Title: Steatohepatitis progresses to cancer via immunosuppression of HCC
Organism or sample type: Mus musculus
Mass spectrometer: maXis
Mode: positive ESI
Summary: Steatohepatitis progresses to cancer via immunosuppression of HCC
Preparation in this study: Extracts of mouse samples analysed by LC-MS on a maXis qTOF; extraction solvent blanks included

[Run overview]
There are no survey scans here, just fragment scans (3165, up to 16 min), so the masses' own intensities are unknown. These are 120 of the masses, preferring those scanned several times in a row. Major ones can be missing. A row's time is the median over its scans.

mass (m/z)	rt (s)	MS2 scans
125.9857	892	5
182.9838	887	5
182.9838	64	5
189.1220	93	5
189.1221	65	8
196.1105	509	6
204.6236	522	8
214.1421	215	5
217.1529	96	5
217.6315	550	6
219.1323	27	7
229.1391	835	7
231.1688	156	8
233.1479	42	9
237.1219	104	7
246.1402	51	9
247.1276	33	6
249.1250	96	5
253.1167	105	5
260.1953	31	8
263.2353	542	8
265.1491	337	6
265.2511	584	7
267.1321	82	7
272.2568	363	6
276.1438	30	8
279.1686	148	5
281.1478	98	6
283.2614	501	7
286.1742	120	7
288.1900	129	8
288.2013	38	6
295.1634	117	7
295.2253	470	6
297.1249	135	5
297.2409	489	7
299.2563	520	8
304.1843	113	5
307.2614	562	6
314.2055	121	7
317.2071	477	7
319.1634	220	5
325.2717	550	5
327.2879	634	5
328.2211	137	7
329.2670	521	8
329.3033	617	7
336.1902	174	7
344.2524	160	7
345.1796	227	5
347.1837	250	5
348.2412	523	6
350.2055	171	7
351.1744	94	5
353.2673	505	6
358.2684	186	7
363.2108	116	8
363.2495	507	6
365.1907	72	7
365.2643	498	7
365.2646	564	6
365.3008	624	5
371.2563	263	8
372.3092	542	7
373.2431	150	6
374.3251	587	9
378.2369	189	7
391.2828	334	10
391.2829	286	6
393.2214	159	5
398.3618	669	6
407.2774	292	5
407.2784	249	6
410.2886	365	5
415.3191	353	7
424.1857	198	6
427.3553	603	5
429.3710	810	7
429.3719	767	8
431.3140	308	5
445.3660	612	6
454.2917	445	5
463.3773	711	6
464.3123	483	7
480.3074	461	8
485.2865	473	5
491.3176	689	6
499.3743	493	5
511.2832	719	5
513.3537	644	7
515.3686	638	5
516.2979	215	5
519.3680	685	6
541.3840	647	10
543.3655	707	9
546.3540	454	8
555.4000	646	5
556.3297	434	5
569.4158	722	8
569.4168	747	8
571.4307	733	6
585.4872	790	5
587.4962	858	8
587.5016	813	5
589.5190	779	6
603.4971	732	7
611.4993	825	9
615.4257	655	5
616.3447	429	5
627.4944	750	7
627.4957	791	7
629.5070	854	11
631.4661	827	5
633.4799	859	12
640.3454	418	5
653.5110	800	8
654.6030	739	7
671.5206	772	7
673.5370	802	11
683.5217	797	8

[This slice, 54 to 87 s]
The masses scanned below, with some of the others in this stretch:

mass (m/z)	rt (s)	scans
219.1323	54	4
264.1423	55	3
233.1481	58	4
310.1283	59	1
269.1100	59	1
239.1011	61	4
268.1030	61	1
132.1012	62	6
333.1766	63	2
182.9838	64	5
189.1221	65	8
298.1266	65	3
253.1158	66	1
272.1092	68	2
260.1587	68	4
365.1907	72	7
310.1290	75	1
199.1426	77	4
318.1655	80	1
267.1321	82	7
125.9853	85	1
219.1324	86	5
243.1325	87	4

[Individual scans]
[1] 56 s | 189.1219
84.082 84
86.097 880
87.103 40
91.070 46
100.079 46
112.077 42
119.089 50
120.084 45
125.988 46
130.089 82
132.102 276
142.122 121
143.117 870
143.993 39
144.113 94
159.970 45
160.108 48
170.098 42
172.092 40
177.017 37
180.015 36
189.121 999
Likely formula C8H16N2O3 ([M+H]+, ion C8H17N2O3+). Class: Carboxylic acids and derivatives.
Annotated peaks:
- 189.121 = C8H17N2O3+ (precursor)
- 143.117 = C7H15N2O+ loss of CH2O2
- 132.102 = C6H14NO2+ loss of C2H3NO
- 86.097 = C5H12N+ loss of C3H5NO3
- 84.082 = C5H10N+ loss of C3H7NO3
Chance of each structure for C8H16N2O3 [M+H]+:
- Gly-Ile, CCC(C)C(NC(=O)CN)C(=O)O (14%)
- Gly-Leu, CC(C)CC(NC(=O)CN)C(=O)O (7%)
- not listed (79%)

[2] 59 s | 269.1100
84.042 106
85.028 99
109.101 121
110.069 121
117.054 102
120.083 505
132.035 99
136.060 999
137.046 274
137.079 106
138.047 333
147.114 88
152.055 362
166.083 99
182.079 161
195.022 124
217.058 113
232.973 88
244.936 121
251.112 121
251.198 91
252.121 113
Fragments with one fitting formula: 117.054 C5H9O3+, 85.028 C4H5O2+. No formula scored well. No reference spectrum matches.

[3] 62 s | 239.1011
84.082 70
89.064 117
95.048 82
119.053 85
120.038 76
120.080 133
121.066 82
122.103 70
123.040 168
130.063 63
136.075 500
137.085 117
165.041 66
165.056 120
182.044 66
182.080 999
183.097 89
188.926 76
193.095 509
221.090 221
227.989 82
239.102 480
Formula C11H14N2O4, ion [M+H]+. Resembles Gly-Tyr (NCC(O)=NC(Cc1ccc(O)cc1)C(=O)O) but not peak for peak; possibly an isomer.
Annotated peaks:
- 239.102 = C11H15N2O4+ (precursor)
- 193.095 = C10H13N2O2+ loss of CH2O2
- 182.080 = C9H12NO3+ loss of C2H3NO
- 136.075 = C8H10NO+ loss of C3H5NO3
- 123.040 = C2H7N2O4+ loss of C9H8

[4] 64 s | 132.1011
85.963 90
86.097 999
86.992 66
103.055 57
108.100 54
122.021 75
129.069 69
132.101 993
Likely formula C6H13NO2 ([M+H]+, ion C6H14NO2+).
Annotated peaks:
- 132.101 = C6H14NO2+ (precursor)
- 86.097 = C5H12N+ loss of CH2O2
Chance of each structure for C6H13NO2 [M+H]+:
- Isoleucine, CCC(C)C(N)C(=O)O (20%)
- Leucine, CC(C)CC(N)C(=O)O (5%)
- not listed (75%)

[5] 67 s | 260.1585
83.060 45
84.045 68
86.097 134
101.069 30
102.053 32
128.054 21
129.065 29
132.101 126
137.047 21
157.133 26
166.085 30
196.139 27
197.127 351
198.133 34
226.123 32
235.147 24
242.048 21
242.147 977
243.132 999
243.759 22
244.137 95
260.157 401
Likely formula C11H21N3O4 ([M+H]+, ion C11H22N3O4+). Class: Carboxylic acids and derivatives.
Annotated peaks:
- 260.157 = C11H22N3O4+ (precursor)
- 243.132 = C11H19N2O4+ loss of NH3
- 197.127 = C10H17N2O2+ loss of CH5NO2
- 132.101 = C6H14NO2+ loss of C5H8N2O2
- 86.097 = C5H12N+ loss of C6H10N2O4
- 84.045 = C4H6NO+ loss of C7H16N2O3
- 83.060 = C4H7N2+ loss of C7H15NO4

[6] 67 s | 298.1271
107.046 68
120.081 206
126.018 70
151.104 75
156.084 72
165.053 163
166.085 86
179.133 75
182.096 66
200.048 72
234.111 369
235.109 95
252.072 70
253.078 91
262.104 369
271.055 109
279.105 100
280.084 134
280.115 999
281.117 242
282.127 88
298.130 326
Composition C14H20NO6+; not identified further.
Annotated peaks:
- 298.130 = C14H20NO6+ (precursor)
- 280.115 = C14H18NO5+ loss of H2O
- 262.104 = C14H16NO4+ loss of 2 H2O
- 234.111 = C13H16NO3+ loss of CH2O2 + H2O
- 182.096 = C13H12N+
- 166.085 = C9H12NO2+ loss of C5H8O4
- 165.053 = C9H9O3+ loss of C5H11NO3
- 126.018 = C5H4NO3+ loss of C9H16O3
- 120.081 = C8H10N+ loss of C6H10O6

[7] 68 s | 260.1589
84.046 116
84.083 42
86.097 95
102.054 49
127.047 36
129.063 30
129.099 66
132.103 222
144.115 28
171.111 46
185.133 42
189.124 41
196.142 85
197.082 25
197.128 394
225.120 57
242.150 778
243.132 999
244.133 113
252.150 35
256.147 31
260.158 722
Likely formula C11H21N3O4 ([M+H]+, ion C11H22N3O4+). Class: Carboxylic acids and derivatives.
Annotated peaks:
- 260.158 = C11H22N3O4+ (precursor)
- 243.132 = C11H19N2O4+ loss of NH3
- 242.150 = C11H20N3O3+ loss of H2O
- 197.128 = C10H17N2O2+ loss of CH5NO2
- 196.142 = C10H18N3O+ loss of CH2O2 + H2O
- 171.111 = C8H15N2O2+ loss of C3H7NO2
- 102.054 = C4H8NO2+ loss of C7H14N2O2
- 86.097 = C5H12N+ loss of C6H10N2O4

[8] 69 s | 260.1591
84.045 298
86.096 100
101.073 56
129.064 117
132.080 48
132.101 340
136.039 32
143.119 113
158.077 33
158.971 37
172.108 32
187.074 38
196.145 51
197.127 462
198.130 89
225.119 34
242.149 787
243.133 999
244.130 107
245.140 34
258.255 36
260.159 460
Likely formula C11H21N3O4 ([M+H]+, ion C11H22N3O4+). Class: Carboxylic acids and derivatives.
Annotated peaks:
- 260.159 = C11H22N3O4+ (precursor)
- 244.130 = C10H18N3O4+ loss of CH4
- 243.133 = C11H19N2O4+ loss of NH3
- 242.149 = C11H20N3O3+ loss of H2O
- 197.127 = C10H17N2O2+ loss of CH5NO2
- 132.101 = C6H14NO2+ loss of C5H8N2O2
- 132.080 = C9H10N+
- 129.064 = C5H9N2O2+ loss of C6H13NO2
- 86.096 = C5H12N+ loss of C6H10N2O4
- 84.045 = C4H6NO+ loss of C7H16N2O3
Chance of each structure for C11H21N3O4 [M+H]+:
- Gln-Ile, CCC(C)C(NC(=O)C(N)CCC(N)=O)C(=O)O (10%)
- Gln-Leu, CC(C)CC(NC(=O)C(N)CCC(N)=O)C(=O)O (6%)
- not listed (84%)

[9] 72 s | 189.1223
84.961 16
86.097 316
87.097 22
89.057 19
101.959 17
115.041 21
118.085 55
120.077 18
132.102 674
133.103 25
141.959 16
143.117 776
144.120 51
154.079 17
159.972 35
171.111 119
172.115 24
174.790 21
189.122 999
Level 2: Gly-Leu | C8H16N2O3 | [M+H]+ | CC(C)CC(NC(=O)CN)C(=O)O Stereochemistry is not determined. Belongs to Organic acids and derivatives / Carboxylic acids and derivatives.
Annotated peaks:
- 189.122 = C8H17N2O3+ (precursor)
- 143.117 = C7H15N2O+ loss of CH2O2
- 132.102 = C6H14NO2+ loss of C2H3NO

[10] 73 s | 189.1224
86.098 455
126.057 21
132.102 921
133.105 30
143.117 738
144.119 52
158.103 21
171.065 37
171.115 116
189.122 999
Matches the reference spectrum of Gly-Leu. Formula C8H16N2O3, ion [M+H]+, structure CC(C)CC(NC(=O)CN)C(=O)O. Stereochemistry is not determined.
Annotated peaks:
- 189.122 = C8H17N2O3+ (precursor)
- 143.117 = C7H15N2O+ loss of CH2O2
- 132.102 = C6H14NO2+ loss of C2H3NO

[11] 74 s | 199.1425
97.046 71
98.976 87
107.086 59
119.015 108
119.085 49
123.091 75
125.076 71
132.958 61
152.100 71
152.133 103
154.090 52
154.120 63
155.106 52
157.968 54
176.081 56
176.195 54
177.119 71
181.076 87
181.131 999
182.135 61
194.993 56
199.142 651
Ion formula probably C10H19N2O2+.

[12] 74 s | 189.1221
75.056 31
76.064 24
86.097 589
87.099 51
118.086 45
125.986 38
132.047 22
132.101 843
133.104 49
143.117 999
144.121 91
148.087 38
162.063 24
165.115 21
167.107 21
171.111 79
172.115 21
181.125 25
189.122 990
Likely formula C8H16N2O3 ([M+H]+, ion C8H17N2O3+). Class: Carboxylic acids and derivatives.
Annotated peaks:
- 189.122 = C8H17N2O3+ (precursor)
- 171.111 = C8H15N2O2+ loss of H2O
- 143.117 = C7H15N2O+ loss of CH2O2
- 132.101 = C6H14NO2+ loss of C2H3NO
- 118.086 = C5H12NO2+ loss of C3H5NO
- 86.097 = C5H12N+ loss of C3H5NO3
Chance of each structure for C8H16N2O3 [M+H]+:
- Gly-Ile, CCC(C)C(NC(=O)CN)C(=O)O (17%)
- not listed (83%)

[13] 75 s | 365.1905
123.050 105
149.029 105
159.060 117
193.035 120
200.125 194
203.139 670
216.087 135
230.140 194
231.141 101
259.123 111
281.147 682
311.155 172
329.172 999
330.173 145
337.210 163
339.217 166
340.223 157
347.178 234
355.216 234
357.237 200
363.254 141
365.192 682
Ion formula probably C15H29N2O8+. A better scan would help confirm this.
Annotated peaks:
- 365.192 = C15H29N2O8+ (precursor)
- 347.178 = C15H27N2O7+ loss of H2O
- 329.172 = C15H25N2O6+ loss of 2 H2O
- 281.147 = C14H21N2O4+
- 230.140 = C14H18N2O+•
- 216.087 = C12H12N2O2+•
- 203.139 = C9H19N2O3+ loss of C6H10O5
- 193.035 = C6H9O7+ loss of C9H20N2O

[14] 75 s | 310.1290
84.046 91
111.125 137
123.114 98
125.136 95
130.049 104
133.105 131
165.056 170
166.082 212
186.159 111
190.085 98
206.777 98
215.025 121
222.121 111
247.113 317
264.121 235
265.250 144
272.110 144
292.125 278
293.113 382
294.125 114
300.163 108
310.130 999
Fragments with one fitting formula: 130.049 C5H8NO3+. No formula scored well. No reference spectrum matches.

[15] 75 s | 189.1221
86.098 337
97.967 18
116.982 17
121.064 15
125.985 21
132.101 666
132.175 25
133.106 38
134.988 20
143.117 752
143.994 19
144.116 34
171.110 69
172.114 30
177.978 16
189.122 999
Likely formula C8H16N2O3 ([M+H]+, ion C8H17N2O3+). A better scan would help confirm this.
Annotated peaks:
- 189.122 = C8H17N2O3+ (precursor)
- 143.117 = C7H15N2O+ loss of CH2O2
- 132.101 = C6H14NO2+ loss of C2H3NO
Chance of each structure for C8H16N2O3 [M+H]+:
- Gly-Ile, CCC(C)C(NC(=O)CN)C(=O)O (15%)
- not listed (85%)

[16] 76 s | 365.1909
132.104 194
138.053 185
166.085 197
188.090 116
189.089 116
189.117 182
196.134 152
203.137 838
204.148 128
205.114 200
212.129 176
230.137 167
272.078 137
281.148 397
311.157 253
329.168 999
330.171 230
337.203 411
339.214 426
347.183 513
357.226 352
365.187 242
Ion formula probably C15H29N2O8+. A better scan would help confirm this.
Annotated peaks:
- 365.187 = C15H29N2O8+ (precursor)
- 329.168 = C15H25N2O6+ loss of 2 H2O
- 311.157 = C15H23N2O5+ loss of 3 H2O
- 281.148 = C14H21N2O4+
- 230.137 = C11H20NO4+ loss of C4H9NO4
- 212.129 = C11H18NO3+ loss of C4H11NO5
- 204.148 = C14H20O+•
- 203.137 = C9H19N2O3+ loss of C6H10O5
- 189.089 = C12H13O2+
- 188.090 = C8H14NO4+ loss of C7H15NO4
- 166.085 = C9H12NO2+
- 138.053 = C7H8NO2+

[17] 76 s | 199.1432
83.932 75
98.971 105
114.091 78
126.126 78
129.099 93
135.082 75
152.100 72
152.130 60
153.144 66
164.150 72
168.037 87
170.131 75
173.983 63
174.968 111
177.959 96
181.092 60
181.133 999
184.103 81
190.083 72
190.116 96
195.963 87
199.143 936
Ion formula probably C10H19N2O2+.
Annotated peaks:
- 199.143 = C10H19N2O2+ (precursor)
- 181.133 = C10H17N2O+ loss of H2O
- 114.091 = C6H12NO+ loss of C4H7NO

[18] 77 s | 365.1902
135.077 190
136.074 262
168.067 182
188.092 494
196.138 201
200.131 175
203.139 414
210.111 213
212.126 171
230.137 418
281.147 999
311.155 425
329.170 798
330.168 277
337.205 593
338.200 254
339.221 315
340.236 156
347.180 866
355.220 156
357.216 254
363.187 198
Losses from the precursor: H2O to 347.180, 2 H2O to 329.170, C6H10O5 to 203.139. Ranked ion formulas (unconfirmed): C15H29N2O8+ 0.71. Top candidate: [M+H]+ of C15H28N2O8. Under C15H29N2O8+: fragment formulas: 347.180 C15H27N2O7+, 329.170 C15H25N2O6+, 281.147 C14H21N2O4+, 230.137 C11H20NO4+, 212.126 C11H18NO3+, 203.139 C9H19N2O3+, 188.092 C8H14NO4+, 136.074 C8H10NO+, 135.077 C4H11N2O3+. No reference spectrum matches.

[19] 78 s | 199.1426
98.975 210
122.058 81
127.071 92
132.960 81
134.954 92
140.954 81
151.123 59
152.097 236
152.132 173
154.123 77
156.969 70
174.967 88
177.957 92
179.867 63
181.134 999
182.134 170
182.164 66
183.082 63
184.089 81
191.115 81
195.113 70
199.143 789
Ion formula probably C10H19N2O2+.
Annotated peaks:
- 199.143 = C10H19N2O2+ (precursor)
- 181.134 = C10H17N2O+ loss of H2O
- 154.123 = C9H16NO+ loss of CH3NO
- 151.123 = C9H15N2+ loss of CH4O2

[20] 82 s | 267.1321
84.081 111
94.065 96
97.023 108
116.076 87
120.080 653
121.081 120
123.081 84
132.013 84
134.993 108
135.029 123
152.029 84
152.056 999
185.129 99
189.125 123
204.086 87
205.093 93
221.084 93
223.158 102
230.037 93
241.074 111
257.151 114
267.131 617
Ion formula probably C13H19N2O4+. A better scan would help confirm this. Much of the strong signal is not assigned to this ion.

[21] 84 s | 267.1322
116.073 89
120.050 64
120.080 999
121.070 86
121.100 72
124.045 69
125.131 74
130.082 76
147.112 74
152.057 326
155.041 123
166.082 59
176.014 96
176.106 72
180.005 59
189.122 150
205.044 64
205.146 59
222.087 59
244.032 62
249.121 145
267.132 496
Ion formula probably C13H19N2O4+. Class: Carboxylic acids and derivatives.
Annotated peaks:
- 267.132 = C13H19N2O4+ (precursor)
- 249.121 = C13H17N2O3+ loss of H2O
- 176.106 = C11H14NO+ loss of C2H5NO3
- 152.057 = C7H8N2O2+•
- 147.112 = C6H15N2O2+ loss of C7H4O2
- 125.131 = C9H17+ loss of C4H2N2O4
- 121.100 = C9H13+ loss of C4H6N2O4
- 120.080 = C8H10N+ loss of C5H9NO4

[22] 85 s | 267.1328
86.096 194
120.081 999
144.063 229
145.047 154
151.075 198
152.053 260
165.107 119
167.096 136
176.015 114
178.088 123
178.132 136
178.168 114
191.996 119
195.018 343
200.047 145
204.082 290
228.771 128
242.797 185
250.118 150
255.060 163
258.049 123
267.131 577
Ion formula probably C13H19N2O4+. A better scan would help confirm this. Much of the strong signal is not assigned to this ion.

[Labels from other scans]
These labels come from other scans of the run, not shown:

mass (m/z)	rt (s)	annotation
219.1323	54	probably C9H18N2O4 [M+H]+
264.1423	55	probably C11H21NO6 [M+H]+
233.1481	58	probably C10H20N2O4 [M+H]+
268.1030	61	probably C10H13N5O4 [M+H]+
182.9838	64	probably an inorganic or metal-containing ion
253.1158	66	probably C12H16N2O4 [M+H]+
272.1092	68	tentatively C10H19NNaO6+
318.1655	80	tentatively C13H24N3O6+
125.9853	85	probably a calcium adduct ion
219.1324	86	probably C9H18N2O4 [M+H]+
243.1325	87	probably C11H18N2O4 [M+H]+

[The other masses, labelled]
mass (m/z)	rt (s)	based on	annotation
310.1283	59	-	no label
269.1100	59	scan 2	no label
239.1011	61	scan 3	tentatively Gly-Tyr or an isomer, C11H14N2O4 [M+H]+
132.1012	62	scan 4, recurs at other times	probably C6H13NO2 [M+H]+ (perhaps background, or a peak's tail)
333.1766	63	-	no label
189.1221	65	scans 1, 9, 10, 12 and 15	putatively Gly-Leu or an isomer, C8H16N2O3 [M+H]+
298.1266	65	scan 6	C14H20NO6+
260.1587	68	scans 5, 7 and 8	probably C11H21N3O4 [M+H]+
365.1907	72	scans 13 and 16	tentatively C15H29N2O8+
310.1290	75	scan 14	no label
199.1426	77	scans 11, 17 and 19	tentatively C10H19N2O2+
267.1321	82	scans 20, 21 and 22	tentatively C13H19N2O4+ (the spectrum may be mixed)